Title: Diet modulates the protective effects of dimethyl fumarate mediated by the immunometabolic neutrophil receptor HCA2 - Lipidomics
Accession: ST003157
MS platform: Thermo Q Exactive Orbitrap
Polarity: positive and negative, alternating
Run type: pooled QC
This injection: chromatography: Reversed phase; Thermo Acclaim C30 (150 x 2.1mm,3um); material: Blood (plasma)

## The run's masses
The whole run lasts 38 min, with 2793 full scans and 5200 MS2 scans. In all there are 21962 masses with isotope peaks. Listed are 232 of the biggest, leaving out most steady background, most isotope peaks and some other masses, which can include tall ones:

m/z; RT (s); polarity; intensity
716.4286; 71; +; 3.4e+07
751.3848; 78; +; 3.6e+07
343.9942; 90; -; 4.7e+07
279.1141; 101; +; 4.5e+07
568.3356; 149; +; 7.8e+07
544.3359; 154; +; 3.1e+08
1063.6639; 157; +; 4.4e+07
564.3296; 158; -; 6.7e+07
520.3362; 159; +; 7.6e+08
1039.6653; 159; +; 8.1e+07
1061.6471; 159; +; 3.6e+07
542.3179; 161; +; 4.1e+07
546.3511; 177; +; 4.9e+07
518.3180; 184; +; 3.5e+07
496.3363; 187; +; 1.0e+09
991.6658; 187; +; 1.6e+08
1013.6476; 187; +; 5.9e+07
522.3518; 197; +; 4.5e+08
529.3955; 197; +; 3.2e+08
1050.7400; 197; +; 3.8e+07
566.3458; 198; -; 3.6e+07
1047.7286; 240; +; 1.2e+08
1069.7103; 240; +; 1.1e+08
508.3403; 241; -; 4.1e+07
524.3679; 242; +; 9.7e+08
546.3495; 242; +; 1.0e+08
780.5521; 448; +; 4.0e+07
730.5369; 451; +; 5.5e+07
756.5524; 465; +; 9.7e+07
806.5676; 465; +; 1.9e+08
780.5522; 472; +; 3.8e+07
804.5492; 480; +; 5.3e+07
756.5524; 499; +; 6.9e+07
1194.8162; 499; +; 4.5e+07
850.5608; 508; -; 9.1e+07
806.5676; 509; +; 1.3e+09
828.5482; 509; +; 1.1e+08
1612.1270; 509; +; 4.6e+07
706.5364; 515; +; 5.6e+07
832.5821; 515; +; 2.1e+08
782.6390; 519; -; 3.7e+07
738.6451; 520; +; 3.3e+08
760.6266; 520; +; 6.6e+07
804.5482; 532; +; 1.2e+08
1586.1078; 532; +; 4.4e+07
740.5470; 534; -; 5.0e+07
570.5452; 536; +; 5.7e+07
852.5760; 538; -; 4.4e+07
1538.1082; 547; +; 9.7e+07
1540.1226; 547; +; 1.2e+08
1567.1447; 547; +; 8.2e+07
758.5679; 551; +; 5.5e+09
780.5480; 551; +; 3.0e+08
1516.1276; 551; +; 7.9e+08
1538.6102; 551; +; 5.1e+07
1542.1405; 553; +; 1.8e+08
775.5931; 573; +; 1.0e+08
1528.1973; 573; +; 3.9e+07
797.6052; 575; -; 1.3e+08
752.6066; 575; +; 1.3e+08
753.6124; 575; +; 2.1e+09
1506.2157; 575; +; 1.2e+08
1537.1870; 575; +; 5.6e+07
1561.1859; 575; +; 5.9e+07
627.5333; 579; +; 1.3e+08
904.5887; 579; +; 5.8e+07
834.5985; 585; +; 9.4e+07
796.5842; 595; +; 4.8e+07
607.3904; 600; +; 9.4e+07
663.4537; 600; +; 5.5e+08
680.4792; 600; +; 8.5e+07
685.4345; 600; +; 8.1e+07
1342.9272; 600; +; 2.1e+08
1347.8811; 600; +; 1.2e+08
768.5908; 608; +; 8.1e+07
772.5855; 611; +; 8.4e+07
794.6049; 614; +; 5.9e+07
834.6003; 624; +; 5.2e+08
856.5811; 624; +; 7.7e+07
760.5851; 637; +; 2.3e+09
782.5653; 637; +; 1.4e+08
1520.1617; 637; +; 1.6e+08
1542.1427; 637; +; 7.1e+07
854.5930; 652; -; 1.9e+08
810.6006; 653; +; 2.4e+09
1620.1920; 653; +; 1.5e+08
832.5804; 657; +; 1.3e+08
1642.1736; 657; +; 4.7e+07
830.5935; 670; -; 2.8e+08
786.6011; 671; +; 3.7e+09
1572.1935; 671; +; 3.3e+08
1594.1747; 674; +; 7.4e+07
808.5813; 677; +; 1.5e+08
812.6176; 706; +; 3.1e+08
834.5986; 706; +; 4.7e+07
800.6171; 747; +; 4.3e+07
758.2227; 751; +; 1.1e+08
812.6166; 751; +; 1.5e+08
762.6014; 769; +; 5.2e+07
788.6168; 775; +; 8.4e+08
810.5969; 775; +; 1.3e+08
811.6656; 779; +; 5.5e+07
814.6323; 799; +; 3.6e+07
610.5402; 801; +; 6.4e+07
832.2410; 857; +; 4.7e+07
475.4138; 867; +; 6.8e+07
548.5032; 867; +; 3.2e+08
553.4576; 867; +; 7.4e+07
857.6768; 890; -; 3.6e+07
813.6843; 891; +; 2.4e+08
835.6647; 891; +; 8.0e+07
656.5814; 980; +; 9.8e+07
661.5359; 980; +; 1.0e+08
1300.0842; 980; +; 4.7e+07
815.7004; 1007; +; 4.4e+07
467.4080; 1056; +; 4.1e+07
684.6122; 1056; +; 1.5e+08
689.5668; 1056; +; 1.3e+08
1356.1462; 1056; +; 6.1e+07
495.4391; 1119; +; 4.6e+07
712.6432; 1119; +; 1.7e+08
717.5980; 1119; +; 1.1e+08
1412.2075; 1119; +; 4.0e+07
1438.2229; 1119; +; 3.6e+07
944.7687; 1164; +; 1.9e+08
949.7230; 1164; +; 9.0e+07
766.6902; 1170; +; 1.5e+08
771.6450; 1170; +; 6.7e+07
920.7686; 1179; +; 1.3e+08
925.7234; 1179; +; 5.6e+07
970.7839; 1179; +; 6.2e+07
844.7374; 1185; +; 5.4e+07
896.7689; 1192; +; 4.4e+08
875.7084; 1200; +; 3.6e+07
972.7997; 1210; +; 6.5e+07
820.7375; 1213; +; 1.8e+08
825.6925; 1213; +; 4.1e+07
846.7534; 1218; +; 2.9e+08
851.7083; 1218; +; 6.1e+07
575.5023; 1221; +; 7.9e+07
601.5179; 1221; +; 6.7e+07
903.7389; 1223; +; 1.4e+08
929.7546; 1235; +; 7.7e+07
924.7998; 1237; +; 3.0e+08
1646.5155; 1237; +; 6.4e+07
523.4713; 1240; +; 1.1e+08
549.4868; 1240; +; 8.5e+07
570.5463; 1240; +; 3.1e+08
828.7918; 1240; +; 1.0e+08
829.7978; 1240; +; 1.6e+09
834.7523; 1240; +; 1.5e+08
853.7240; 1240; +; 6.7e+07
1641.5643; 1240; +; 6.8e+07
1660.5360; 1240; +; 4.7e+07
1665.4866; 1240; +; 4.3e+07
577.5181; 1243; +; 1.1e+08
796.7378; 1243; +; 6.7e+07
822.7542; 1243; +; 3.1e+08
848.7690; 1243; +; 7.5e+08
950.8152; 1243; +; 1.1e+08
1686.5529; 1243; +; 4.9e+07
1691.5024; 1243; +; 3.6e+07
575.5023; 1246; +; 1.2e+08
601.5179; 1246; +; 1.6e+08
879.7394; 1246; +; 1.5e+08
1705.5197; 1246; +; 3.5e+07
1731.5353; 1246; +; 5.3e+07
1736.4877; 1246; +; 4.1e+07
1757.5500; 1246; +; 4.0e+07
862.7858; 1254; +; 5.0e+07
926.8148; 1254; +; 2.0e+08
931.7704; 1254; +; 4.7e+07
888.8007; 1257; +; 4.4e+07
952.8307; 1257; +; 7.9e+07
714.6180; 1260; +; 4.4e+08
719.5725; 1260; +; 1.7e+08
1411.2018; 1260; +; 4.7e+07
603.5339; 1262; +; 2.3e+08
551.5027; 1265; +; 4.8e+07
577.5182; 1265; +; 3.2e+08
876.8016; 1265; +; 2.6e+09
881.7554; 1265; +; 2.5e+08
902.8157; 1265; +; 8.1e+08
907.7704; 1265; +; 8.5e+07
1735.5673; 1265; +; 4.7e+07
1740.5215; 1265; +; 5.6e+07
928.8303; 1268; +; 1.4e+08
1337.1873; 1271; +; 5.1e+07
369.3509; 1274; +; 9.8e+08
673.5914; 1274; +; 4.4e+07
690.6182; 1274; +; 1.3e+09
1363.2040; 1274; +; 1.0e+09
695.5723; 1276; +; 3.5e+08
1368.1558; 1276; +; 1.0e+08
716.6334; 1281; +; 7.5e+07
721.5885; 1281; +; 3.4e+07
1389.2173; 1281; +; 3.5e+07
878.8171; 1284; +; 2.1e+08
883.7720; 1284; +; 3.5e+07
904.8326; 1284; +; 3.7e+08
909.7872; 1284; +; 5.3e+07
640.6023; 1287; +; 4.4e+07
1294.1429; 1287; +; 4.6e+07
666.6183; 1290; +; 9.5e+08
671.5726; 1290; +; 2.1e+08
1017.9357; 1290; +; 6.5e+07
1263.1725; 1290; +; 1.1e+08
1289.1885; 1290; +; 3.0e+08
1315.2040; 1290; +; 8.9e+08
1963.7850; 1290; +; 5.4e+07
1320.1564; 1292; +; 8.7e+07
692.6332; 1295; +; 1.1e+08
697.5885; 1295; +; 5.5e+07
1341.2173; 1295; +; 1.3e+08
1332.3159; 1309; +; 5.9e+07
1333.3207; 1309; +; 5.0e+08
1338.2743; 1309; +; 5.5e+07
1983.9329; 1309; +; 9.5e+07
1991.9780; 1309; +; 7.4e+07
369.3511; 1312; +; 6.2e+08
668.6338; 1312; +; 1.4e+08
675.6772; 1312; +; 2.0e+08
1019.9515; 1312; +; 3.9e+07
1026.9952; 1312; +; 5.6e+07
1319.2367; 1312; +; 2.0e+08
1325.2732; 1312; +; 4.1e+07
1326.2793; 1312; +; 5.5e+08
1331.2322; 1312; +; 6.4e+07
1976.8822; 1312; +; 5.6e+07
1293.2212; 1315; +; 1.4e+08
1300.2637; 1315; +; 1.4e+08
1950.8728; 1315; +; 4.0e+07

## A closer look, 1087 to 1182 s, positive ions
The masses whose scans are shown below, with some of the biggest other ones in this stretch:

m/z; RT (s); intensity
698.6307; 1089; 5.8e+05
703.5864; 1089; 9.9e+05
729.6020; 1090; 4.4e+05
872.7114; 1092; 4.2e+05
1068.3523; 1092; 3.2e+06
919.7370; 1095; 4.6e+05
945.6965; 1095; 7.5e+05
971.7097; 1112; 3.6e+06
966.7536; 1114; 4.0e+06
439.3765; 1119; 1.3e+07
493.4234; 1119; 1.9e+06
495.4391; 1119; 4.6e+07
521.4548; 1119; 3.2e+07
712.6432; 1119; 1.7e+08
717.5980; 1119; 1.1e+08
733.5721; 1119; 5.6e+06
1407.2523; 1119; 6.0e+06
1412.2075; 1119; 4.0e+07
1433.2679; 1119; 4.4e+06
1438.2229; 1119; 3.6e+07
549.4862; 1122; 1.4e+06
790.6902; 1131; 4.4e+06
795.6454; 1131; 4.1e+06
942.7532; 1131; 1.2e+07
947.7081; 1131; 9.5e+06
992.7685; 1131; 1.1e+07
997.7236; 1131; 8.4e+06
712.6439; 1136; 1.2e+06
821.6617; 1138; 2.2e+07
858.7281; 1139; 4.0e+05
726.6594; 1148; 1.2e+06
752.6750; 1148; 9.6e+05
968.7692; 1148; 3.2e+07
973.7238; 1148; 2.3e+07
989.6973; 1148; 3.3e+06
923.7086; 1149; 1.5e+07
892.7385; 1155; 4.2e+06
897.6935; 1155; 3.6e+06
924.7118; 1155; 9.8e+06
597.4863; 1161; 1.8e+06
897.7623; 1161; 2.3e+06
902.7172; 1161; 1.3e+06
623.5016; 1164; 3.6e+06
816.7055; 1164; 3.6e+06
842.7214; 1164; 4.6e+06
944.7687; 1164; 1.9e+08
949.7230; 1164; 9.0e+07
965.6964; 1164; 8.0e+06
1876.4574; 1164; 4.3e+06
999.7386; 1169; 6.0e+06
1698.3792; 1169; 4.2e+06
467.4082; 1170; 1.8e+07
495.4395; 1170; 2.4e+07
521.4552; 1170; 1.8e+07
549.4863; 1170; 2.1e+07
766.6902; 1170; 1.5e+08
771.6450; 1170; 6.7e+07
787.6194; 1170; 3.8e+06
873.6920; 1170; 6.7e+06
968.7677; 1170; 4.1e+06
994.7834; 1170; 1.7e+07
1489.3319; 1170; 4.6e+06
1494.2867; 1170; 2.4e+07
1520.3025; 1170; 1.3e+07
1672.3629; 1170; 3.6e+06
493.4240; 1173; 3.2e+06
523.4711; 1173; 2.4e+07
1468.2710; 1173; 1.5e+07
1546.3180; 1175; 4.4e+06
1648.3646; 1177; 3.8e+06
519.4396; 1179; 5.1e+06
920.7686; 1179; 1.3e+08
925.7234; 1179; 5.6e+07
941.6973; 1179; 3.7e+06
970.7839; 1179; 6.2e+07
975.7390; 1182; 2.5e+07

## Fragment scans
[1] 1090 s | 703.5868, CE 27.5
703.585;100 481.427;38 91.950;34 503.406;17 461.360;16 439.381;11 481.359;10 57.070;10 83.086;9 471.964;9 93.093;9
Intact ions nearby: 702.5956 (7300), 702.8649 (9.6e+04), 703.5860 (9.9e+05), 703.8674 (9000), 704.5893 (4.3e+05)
Best ion formula, uncertain: C42H80NaO6+.
Assigned peaks:
  57.070 = C4H9+
  83.086 = C6H11+
  439.381 = C27H51O4+
  461.360 = C27H50NaO4+
  503.406 = C30H56NaO4+
  703.585 = C42H80NaO6+ precursor

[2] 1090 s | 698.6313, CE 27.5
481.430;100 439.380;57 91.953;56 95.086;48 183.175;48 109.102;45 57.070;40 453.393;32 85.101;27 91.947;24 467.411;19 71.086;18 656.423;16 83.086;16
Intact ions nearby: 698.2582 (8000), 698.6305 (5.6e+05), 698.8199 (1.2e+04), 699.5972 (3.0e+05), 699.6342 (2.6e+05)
triacylglycerol; TG 39:0; C42H80O6; [M+NH4]+.
Assigned peaks:
  57.070 = C4H9+
  71.086 = C5H11+
  83.086 = C6H11+
  85.101 = C6H13+
  95.086 = C7H11+
  109.102 = C8H13+
  183.175 = C12H23O+
  439.380 = C27H51O4+
  453.393 = C28H53O4+
  467.411 = C29H55O4+
  481.430 = C30H57O4+

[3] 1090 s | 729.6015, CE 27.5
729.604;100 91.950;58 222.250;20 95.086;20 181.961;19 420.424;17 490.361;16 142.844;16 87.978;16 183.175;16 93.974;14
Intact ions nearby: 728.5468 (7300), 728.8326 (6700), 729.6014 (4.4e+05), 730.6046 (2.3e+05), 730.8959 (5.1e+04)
Composition C44H82NaO6+; not identified further. A better scan would help confirm this.

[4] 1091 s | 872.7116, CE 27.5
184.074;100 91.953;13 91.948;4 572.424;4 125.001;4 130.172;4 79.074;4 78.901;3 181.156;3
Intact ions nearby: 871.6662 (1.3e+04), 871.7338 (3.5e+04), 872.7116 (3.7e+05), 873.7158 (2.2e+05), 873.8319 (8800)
Level 3: PC 42:1 | C50H98NO8P | [M+H]+. Only the total of carbons and double bonds is known.
Assigned peaks:
  184.074 = C5H15NO4P+

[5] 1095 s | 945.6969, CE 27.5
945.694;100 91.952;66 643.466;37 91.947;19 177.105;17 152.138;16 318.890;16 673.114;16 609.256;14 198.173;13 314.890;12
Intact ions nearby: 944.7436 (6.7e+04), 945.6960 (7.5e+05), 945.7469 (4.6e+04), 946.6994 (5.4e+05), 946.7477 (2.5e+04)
Best ion formula, uncertain: C61H94NaO6+. A better scan would help confirm this. Some main peaks are unassigned, so the spectrum may be mixed.

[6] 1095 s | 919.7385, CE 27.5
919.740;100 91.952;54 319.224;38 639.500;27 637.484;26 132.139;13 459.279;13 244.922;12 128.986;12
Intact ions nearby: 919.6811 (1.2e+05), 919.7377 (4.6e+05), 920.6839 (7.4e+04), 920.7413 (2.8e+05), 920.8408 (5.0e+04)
Composition C57H100NaO7+; not identified further. Another ion of the same compound would help confirm this.

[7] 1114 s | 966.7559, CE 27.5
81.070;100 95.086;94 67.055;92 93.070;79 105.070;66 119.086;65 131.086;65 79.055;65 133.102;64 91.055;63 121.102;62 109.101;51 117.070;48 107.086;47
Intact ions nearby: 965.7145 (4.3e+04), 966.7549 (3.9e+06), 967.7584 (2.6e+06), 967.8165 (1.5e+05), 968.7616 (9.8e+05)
Ion C63H100NO6+, likely [M+NH4]+ of C63H96O6; structure open. Estimated probability 0.98. Class: Glycerolipids.
Assigned peaks:
  67.055 = C5H7+
  79.055 = C6H7+
  81.070 = C6H9+
  91.055 = C7H7+
  93.070 = C7H9+
  95.086 = C7H11+
  105.070 = C8H9+
  107.086 = C8H11+
  109.101 = C8H13+
  117.070 = C9H9+
  119.086 = C9H11+
  121.102 = C9H13+
  131.086 = C10H11+
  133.102 = C10H13+

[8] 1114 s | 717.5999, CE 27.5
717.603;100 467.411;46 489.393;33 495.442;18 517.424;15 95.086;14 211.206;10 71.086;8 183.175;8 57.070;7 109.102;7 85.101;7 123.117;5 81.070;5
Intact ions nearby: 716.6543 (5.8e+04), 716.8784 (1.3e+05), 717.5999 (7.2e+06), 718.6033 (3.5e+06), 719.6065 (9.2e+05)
Ion C43H82NaO6+, likely [M+Na]+ of C43H82O6; structure open. Estimated probability 0.95. Class: Glycerolipids.
Assigned peaks:
  57.070 = C4H9+
  71.086 = C5H11+
  81.070 = C6H9+
  85.101 = C6H13+
  95.086 = C7H11+
  109.102 = C8H13+
  123.117 = C9H15+
  183.175 = C12H23O+
  211.206 = C14H27O+
  489.393 = C29H54NaO4+
  517.424 = C31H58NaO4+
  717.603 = C43H82NaO6+ precursor

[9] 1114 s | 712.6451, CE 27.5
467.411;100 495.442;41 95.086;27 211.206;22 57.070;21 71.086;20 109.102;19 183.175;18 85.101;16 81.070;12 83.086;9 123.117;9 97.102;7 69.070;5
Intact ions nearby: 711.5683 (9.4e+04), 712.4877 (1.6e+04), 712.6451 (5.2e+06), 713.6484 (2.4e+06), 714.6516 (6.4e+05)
Appears at about the same time as scan 8, and the two masses fit one molecule, C43H82O6, as [M+Na]+ there and [M+NH4]+ here. Level 3: TG 40:0 | C43H82O6 | [M+NH4]+. Only the total of carbons and double bonds is known.
Assigned peaks:
  57.070 = C4H9+
  69.070 = C5H9+
  71.086 = C5H11+
  81.070 = C6H9+
  83.086 = C6H11+
  85.101 = C6H13+
  95.086 = C7H11+
  97.102 = C7H13+
  109.102 = C8H13+
  123.117 = C9H15+
  183.175 = C12H23O+
  211.206 = C14H27O+
  467.411 = C29H55O4+
  495.442 = C31H59O4+

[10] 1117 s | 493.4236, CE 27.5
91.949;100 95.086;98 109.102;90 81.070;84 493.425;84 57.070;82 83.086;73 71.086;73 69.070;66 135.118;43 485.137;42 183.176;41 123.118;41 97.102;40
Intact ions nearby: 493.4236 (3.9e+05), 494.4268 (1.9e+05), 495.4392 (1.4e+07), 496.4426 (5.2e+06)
Composition C31H57O4+; not identified further. Estimated probability 0.91.
Assigned peaks:
  57.070 = C4H9+
  69.070 = C5H9+
  71.086 = C5H11+
  81.070 = C6H9+
  83.086 = C6H11+
  95.086 = C7H11+
  97.102 = C7H13+
  109.102 = C8H13+
  123.118 = C9H15+
  135.118 = C10H15+
  183.176 = C12H23O+
  493.425 = C31H57O4+ precursor

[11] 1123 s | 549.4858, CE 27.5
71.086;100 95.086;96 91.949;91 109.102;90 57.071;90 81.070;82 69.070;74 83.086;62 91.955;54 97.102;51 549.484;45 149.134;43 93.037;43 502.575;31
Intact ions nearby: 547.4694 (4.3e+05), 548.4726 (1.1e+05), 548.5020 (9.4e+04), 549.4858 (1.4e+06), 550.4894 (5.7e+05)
Ion C35H65O4+, likely [M+H-H2O]+ of C35H66O5; structure open. Estimated probability 0.92. Class: Glycerolipids.
Assigned peaks:
  57.071 = C4H9+
  69.070 = C5H9+
  71.086 = C5H11+
  81.070 = C6H9+
  83.086 = C6H11+
  95.086 = C7H11+
  97.102 = C7H13+
  109.102 = C8H13+
  149.134 = C11H17+
  549.484 = C35H65O4+ precursor

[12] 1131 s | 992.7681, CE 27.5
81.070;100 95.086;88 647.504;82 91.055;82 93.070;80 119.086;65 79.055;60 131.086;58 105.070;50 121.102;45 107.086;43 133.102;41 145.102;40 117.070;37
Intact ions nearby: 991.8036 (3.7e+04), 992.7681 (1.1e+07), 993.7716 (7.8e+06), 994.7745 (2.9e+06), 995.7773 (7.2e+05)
triacylglycerol; TG 62:14; C65H98O6; [M+NH4]+.
Assigned peaks:
  79.055 = C6H7+
  81.070 = C6H9+
  91.055 = C7H7+
  93.070 = C7H9+
  95.086 = C7H11+
  105.070 = C8H9+
  107.086 = C8H11+
  117.070 = C9H9+
  119.086 = C9H11+
  121.102 = C9H13+
  131.086 = C10H11+
  133.102 = C10H13+
  145.102 = C11H13+
  647.504 = C43H67O4+

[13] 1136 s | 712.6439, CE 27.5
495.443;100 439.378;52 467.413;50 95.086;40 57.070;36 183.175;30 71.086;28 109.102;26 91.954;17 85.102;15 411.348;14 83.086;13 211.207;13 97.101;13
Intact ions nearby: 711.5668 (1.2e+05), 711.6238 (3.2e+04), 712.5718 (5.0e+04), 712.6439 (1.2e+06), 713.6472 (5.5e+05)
triacylglycerol; TG 40:0; C43H82O6; [M+NH4]+.
Assigned peaks:
  57.070 = C4H9+
  71.086 = C5H11+
  83.086 = C6H11+
  85.102 = C6H13+
  95.086 = C7H11+
  97.101 = C7H13+
  109.102 = C8H13+
  183.175 = C12H23O+
  211.207 = C14H27O+
  411.348 = C25H47O4+
  439.378 = C27H51O4+
  467.413 = C29H55O4+
  495.443 = C31H59O4+

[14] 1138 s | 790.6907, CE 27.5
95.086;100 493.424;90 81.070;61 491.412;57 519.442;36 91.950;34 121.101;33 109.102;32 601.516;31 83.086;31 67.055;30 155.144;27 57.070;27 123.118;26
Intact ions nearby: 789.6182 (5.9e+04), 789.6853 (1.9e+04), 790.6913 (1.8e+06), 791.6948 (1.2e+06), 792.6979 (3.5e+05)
triacylglycerol; TG 46:3; C49H88O6; [M+NH4]+.
Assigned peaks:
  57.070 = C4H9+
  67.055 = C5H7+
  81.070 = C6H9+
  83.086 = C6H11+
  95.086 = C7H11+
  109.102 = C8H13+
  121.101 = C9H13+
  123.118 = C9H15+
  155.144 = C10H19O+
  491.412 = C31H55O4+
  493.424 = C31H57O4+
  519.442 = C33H59O4+

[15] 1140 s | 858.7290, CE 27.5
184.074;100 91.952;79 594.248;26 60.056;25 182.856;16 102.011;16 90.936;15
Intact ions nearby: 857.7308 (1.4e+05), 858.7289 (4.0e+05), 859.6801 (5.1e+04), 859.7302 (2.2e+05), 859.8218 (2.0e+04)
Lipid: PC O-42:1 (C50H100NO7P, [M+H]+). Sum composition; the individual chains are not resolved.
Assigned peaks:
  184.074 = C5H15NO4P+

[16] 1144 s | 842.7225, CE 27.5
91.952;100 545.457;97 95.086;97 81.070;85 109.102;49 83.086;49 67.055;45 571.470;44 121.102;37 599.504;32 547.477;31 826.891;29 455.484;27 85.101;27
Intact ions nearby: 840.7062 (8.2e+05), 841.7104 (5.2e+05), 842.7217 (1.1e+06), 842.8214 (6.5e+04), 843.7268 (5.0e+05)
[M+NH4]+ of TG 50:5, C53H92O6 (rule-based lipid annotation). Only the total of carbons and double bonds is known.
Assigned peaks:
  67.055 = C5H7+
  81.070 = C6H9+
  83.086 = C6H11+
  85.101 = C6H13+
  95.086 = C7H11+
  109.102 = C8H13+
  121.102 = C9H13+
  455.484 = C30H63O2+
  545.457 = C35H61O4+
  547.477 = C35H63O4+
  599.504 = C39H67O4+

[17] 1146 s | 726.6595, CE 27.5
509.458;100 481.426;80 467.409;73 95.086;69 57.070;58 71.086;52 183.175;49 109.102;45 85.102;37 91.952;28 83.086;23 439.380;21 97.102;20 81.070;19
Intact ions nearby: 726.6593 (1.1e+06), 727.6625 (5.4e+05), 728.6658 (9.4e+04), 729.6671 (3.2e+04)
[M+NH4]+ of TG 41:0, C44H84O6 (rule-based lipid annotation).
Assigned peaks:
  57.070 = C4H9+
  71.086 = C5H11+
  81.070 = C6H9+
  83.086 = C6H11+
  85.102 = C6H13+
  95.086 = C7H11+
  97.102 = C7H13+
  109.102 = C8H13+
  183.175 = C12H23O+
  439.380 = C27H51O4+
  467.409 = C29H55O4+
  481.426 = C30H57O4+
  509.458 = C32H61O4+

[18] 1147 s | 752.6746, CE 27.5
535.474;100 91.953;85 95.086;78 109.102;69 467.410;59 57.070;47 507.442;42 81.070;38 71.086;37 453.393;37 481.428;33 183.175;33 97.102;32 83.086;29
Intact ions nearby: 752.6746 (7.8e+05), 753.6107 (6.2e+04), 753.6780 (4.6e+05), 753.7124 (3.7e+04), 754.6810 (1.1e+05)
Lipid: TG 43:1 (C46H86O6, [M+NH4]+). Sum composition; the individual chains are not resolved.
Assigned peaks:
  57.070 = C4H9+
  71.086 = C5H11+
  81.070 = C6H9+
  83.086 = C6H11+
  95.086 = C7H11+
  97.102 = C7H13+
  109.102 = C8H13+
  183.175 = C12H23O+
  453.393 = C28H53O4+
  467.410 = C29H55O4+
  481.428 = C30H57O4+
  507.442 = C32H59O4+
  535.474 = C34H63O4+

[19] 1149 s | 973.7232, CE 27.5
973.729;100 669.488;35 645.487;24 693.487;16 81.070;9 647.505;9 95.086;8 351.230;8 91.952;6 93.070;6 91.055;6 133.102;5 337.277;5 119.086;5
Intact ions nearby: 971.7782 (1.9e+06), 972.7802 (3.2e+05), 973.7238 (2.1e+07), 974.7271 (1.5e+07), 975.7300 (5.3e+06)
Ion C63H98NaO6+, likely [M+Na]+ of C63H98O6; structure open. Estimated probability 0.93. Class: Glycerolipids.
Assigned peaks:
  81.070 = C6H9+
  91.055 = C7H7+
  93.070 = C7H9+
  95.086 = C7H11+
  119.086 = C9H11+
  133.102 = C10H13+
  351.230 = C22H32NaO2+
  973.729 = C63H98NaO6+ precursor

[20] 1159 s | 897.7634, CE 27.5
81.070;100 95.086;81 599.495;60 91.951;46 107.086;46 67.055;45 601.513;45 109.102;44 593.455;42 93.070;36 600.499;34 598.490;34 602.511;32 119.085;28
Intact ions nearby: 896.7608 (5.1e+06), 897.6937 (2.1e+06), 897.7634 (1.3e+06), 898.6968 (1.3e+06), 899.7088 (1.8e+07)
Composition C56H101N2O6+; not identified further. Another ion of the same compound would help confirm this. Estimated probability 0.92.
Assigned peaks:
  67.055 = C5H7+
  81.070 = C6H9+
  93.070 = C7H9+
  95.086 = C7H11+
  107.086 = C8H11+
  109.102 = C8H13+
  119.085 = C9H11+
  593.455 = C34H61N2O6+
  599.495 = C38H65NO4+•
  600.499 = C38H66NO4+
  601.513 = C34H69N2O6+

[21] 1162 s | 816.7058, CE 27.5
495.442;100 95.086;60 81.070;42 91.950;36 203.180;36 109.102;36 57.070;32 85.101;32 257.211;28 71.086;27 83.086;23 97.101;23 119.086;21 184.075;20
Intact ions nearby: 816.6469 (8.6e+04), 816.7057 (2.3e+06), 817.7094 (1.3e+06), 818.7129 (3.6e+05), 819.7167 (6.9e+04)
Lipid: TG 48:4 (C51H90O6, [M+NH4]+). Only the total of carbons and double bonds is known.
Assigned peaks:
  57.070 = C4H9+
  71.086 = C5H11+
  81.070 = C6H9+
  83.086 = C6H11+
  85.101 = C6H13+
  95.086 = C7H11+
  97.101 = C7H13+
  109.102 = C8H13+
  119.086 = C9H11+
  203.180 = C15H23+
  257.211 = C15H29O3+
  495.442 = C31H59O4+

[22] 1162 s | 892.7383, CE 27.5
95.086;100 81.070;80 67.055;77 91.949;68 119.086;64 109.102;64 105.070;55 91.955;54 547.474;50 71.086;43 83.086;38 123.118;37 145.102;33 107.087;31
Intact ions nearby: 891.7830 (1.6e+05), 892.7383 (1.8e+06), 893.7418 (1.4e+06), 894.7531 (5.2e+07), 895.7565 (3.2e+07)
Best ion formula, uncertain: C57H98NO6+. Estimated probability 0.83. Class: Glycerolipids.
Assigned peaks:
  67.055 = C5H7+
  71.086 = C5H11+
  81.070 = C6H9+
  83.086 = C6H11+
  95.086 = C7H11+
  105.070 = C8H9+
  107.087 = C8H11+
  109.102 = C8H13+
  119.086 = C9H11+
  123.118 = C9H15+
  145.102 = C11H13+
  547.474 = C35H63O4+

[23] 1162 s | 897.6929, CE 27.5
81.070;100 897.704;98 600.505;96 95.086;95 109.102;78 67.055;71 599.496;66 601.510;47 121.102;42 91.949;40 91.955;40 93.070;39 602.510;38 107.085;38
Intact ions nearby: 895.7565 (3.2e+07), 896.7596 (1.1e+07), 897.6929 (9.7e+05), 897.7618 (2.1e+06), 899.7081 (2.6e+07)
Best ion formula, uncertain: C57H94NaO6+.
Assigned peaks:
  67.055 = C5H7+
  81.070 = C6H9+
  93.070 = C7H9+
  95.086 = C7H11+
  107.085 = C8H11+
  109.102 = C8H13+
  121.102 = C9H13+
  602.510 = C42H66O2+•
  897.704 = C57H94NaO6+ precursor

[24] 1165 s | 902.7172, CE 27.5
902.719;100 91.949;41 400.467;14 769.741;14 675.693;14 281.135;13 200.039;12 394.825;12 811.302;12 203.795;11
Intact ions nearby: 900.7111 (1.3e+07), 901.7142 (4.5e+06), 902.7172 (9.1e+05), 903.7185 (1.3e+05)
Best ion formula, uncertain: C56H97NNaO6+. Another ion of the same compound would help confirm this.

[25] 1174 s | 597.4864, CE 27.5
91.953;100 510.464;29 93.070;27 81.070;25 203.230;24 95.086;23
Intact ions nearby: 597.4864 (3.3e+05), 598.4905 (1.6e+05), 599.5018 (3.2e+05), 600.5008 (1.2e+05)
Composition C39H65O4+; not identified further. A better scan would help confirm this. Some main peaks are unassigned, so the spectrum may be mixed.

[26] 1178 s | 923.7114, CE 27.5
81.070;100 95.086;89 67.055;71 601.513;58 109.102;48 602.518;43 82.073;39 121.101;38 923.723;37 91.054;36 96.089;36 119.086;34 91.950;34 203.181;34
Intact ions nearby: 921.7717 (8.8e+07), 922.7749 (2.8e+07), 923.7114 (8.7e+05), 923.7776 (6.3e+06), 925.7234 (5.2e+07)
Ion C59H96NaO6+, likely [M+Na]+ of C59H96O6; structure open. Estimated probability 0.85. Class: Glycerolipids. A better scan would help confirm this. The spectrum may be mixed.
Assigned peaks:
  67.055 = C5H7+
  81.070 = C6H9+
  91.054 = C7H7+
  95.086 = C7H11+
  109.102 = C8H13+
  119.086 = C9H11+
  121.101 = C9H13+
  203.181 = C15H23+
  923.723 = C59H96NaO6+ precursor

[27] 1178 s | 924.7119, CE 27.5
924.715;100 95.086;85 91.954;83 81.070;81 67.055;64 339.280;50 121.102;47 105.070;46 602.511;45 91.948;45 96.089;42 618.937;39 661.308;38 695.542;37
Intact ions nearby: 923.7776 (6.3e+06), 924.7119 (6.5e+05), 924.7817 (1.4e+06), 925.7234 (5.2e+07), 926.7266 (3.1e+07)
Best ion formula, uncertain: C59H96NaO6+. The spectrum may be mixed.

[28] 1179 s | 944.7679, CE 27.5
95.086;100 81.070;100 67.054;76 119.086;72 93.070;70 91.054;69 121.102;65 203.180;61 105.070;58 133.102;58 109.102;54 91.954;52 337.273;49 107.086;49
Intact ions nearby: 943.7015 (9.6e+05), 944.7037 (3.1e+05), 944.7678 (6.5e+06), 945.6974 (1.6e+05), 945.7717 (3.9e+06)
Ion C61H102NO6+, likely [M+NH4]+ of C61H98O6; structure open. Estimated probability 0.97. Class: Glycerolipids.
Assigned peaks:
  67.054 = C5H7+
  81.070 = C6H9+
  91.054 = C7H7+
  93.070 = C7H9+
  95.086 = C7H11+
  105.070 = C8H9+
  107.086 = C8H11+
  109.102 = C8H13+
  119.086 = C9H11+
  121.102 = C9H13+
  133.102 = C10H13+
  203.180 = C15H23+
  337.273 = C21H37O3+

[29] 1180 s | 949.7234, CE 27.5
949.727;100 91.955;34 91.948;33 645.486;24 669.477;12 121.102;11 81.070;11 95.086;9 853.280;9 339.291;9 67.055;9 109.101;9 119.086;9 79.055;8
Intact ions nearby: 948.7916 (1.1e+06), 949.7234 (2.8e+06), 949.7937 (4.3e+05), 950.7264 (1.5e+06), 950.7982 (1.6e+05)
Comes out with scan 28, and together they fit one molecule, C61H98O6, as [M+NH4]+ there and [M+Na]+ here. So this ion is probably C61H98NaO6+.
Assigned peaks:
  67.055 = C5H7+
  79.055 = C6H7+
  81.070 = C6H9+
  95.086 = C7H11+
  109.101 = C8H13+
  119.086 = C9H11+
  121.102 = C9H13+
  339.291 = C21H39O3+
  949.727 = C61H98NaO6+ precursor

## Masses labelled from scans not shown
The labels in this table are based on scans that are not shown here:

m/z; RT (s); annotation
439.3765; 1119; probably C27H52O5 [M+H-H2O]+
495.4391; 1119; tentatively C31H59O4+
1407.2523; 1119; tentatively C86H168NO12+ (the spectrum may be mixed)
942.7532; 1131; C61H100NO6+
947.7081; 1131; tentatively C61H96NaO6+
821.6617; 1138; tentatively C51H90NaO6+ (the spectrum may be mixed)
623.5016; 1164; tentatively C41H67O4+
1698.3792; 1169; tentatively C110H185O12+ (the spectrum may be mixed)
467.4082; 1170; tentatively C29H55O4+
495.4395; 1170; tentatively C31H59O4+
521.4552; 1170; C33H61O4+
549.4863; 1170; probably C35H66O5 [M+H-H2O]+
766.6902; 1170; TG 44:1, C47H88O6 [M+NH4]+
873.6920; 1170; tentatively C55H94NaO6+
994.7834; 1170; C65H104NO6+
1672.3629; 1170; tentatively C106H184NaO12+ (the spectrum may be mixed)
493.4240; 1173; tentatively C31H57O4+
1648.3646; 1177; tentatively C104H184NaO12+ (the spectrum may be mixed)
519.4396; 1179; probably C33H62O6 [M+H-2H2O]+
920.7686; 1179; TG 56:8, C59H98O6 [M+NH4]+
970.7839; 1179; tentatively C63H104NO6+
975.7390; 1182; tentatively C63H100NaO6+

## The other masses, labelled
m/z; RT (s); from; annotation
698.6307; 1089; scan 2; TG 39:0, C42H80O6 [M+NH4]+
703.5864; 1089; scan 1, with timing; probably [M+Na]+ of the molecule that gives 698.6307 (TG 39:0)
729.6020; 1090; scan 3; probably C44H82NaO6+
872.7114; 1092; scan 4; PC 42:1, C50H98NO8P [M+H]+
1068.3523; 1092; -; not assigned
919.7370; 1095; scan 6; probably C57H100NaO7+
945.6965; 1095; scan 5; tentatively C61H94NaO6+ (the spectrum may be mixed)
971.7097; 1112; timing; probably [M+Na]+ of the molecule that gives 966.7536 (C63H96O6)
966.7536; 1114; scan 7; probably C63H96O6 [M+NH4]+
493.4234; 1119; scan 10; C31H57O4+
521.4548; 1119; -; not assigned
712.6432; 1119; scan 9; TG 40:0, C43H82O6 [M+NH4]+
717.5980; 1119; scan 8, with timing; probably [M+Na]+ of the molecule that gives 712.6432 (TG 40:0)
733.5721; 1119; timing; probably [M+K]+ of the molecule that gives 712.6432 (TG 40:0)
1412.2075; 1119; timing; probably [2M+Na]+ of the molecule that gives 712.6432 (TG 40:0)
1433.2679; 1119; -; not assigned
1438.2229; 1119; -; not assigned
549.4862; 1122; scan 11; probably C35H66O5 [M+H-H2O]+
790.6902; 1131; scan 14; TG 46:3, C49H88O6 [M+NH4]+
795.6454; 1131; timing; probably [M+Na]+ of the molecule that gives 790.6902 (TG 46:3)
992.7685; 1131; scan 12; TG 62:14, C65H98O6 [M+NH4]+
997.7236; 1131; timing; probably [M+Na]+ of the molecule that gives 992.7685 (TG 62:14)
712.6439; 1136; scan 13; TG 40:0, C43H82O6 [M+NH4]+
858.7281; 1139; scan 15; PC O-42:1, C50H100NO7P [M+H]+
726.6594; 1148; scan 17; TG 41:0, C44H84O6 [M+NH4]+
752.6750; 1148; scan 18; TG 43:1, C46H86O6 [M+NH4]+
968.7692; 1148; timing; probably [M+NH4]+ of the molecule that gives 973.7238 (C63H98O6)
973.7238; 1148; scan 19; probably C63H98O6 [M+Na]+
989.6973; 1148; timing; probably [M+K]+ of the molecule that gives 973.7238 (C63H98O6)
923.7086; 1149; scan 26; probably C59H96O6 [M+Na]+ (the spectrum may be mixed)
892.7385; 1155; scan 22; tentatively C57H98NO6+
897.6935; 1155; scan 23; tentatively C57H94NaO6+
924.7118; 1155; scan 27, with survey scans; probably an isotope peak of 923.7086
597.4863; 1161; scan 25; probably C39H65O4+ (the spectrum may be mixed)
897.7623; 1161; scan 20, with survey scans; probably an isotope peak of 894.7529, and not the ion that its scan alone suggests
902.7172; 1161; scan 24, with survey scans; probably an isotope peak of 899.7080, and not the ion that its scan alone suggests
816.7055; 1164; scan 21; TG 48:4, C51H90O6 [M+NH4]+
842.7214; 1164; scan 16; TG 50:5, C53H92O6 [M+NH4]+
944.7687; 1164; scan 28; probably C61H98O6 [M+NH4]+
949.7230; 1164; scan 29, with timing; probably [M+Na]+ of the molecule that gives 944.7687 (C61H98O6)
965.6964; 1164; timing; probably [M+K]+ of the molecule that gives 944.7687 (C61H98O6)
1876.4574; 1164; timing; probably [2M+Na]+ of the molecule that gives 944.7687 (C61H98O6)
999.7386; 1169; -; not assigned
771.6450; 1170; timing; probably [M+Na]+ of the molecule that gives 766.6902 (TG 44:1)
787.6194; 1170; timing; probably [M+K]+ of the molecule that gives 766.6902 (TG 44:1)
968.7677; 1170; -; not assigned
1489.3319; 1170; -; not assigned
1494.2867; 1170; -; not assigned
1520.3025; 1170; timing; probably [2M+Na]+ of the molecule that gives 766.6902 (TG 44:1)
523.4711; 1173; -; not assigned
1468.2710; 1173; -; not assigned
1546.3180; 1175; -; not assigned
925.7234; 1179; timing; probably [M+Na]+ of the molecule that gives 920.7686 (TG 56:8)
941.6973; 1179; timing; probably [M+K]+ of the molecule that gives 920.7686 (TG 56:8)

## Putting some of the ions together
- At 1089 s, 2 masses probably come from one molecule, TG 39:0 (C42H80O6): 698.6307 [M+NH4]+ and 703.5864 [M+Na]+.
- At 1114 s, 2 masses probably come from one molecule, C63H96O6: 966.7536 [M+NH4]+ and 971.7097 [M+Na]+.
- At 1119 s, 4 masses probably come from one molecule, TG 40:0 (C43H82O6): 712.6432 [M+NH4]+, 717.5980 [M+Na]+, 733.5721 [M+K]+ and 1412.2075 [2M+Na]+.
- At 1131 s, 2 masses probably come from one molecule, TG 62:14 (C65H98O6): 992.7685 [M+NH4]+ and 997.7236 [M+Na]+.
- At 1131 s, 2 masses probably come from one molecule, TG 46:3 (C49H88O6): 790.6902 [M+NH4]+ and 795.6454 [M+Na]+.
- At 1148 s, 3 masses probably come from one molecule, C63H98O6: 973.7238 [M+Na]+, 968.7692 [M+NH4]+ and 989.6973 [M+K]+.
- At 1164 s, 4 masses probably come from one molecule, C61H98O6: 944.7687 [M+NH4]+, 949.7230 [M+Na]+, 965.6964 [M+K]+ and 1876.4574 [2M+Na]+.
- At 1170 s, 4 masses probably come from one molecule, TG 44:1 (C47H88O6): 766.6902 [M+NH4]+, 771.6450 [M+Na]+, 787.6194 [M+K]+ and 1520.3025 [2M+Na]+.
- At 1179 s, 3 masses probably come from one molecule, TG 56:8 (C59H98O6): 920.7686 [M+NH4]+, 925.7234 [M+Na]+ and 941.6973 [M+K]+.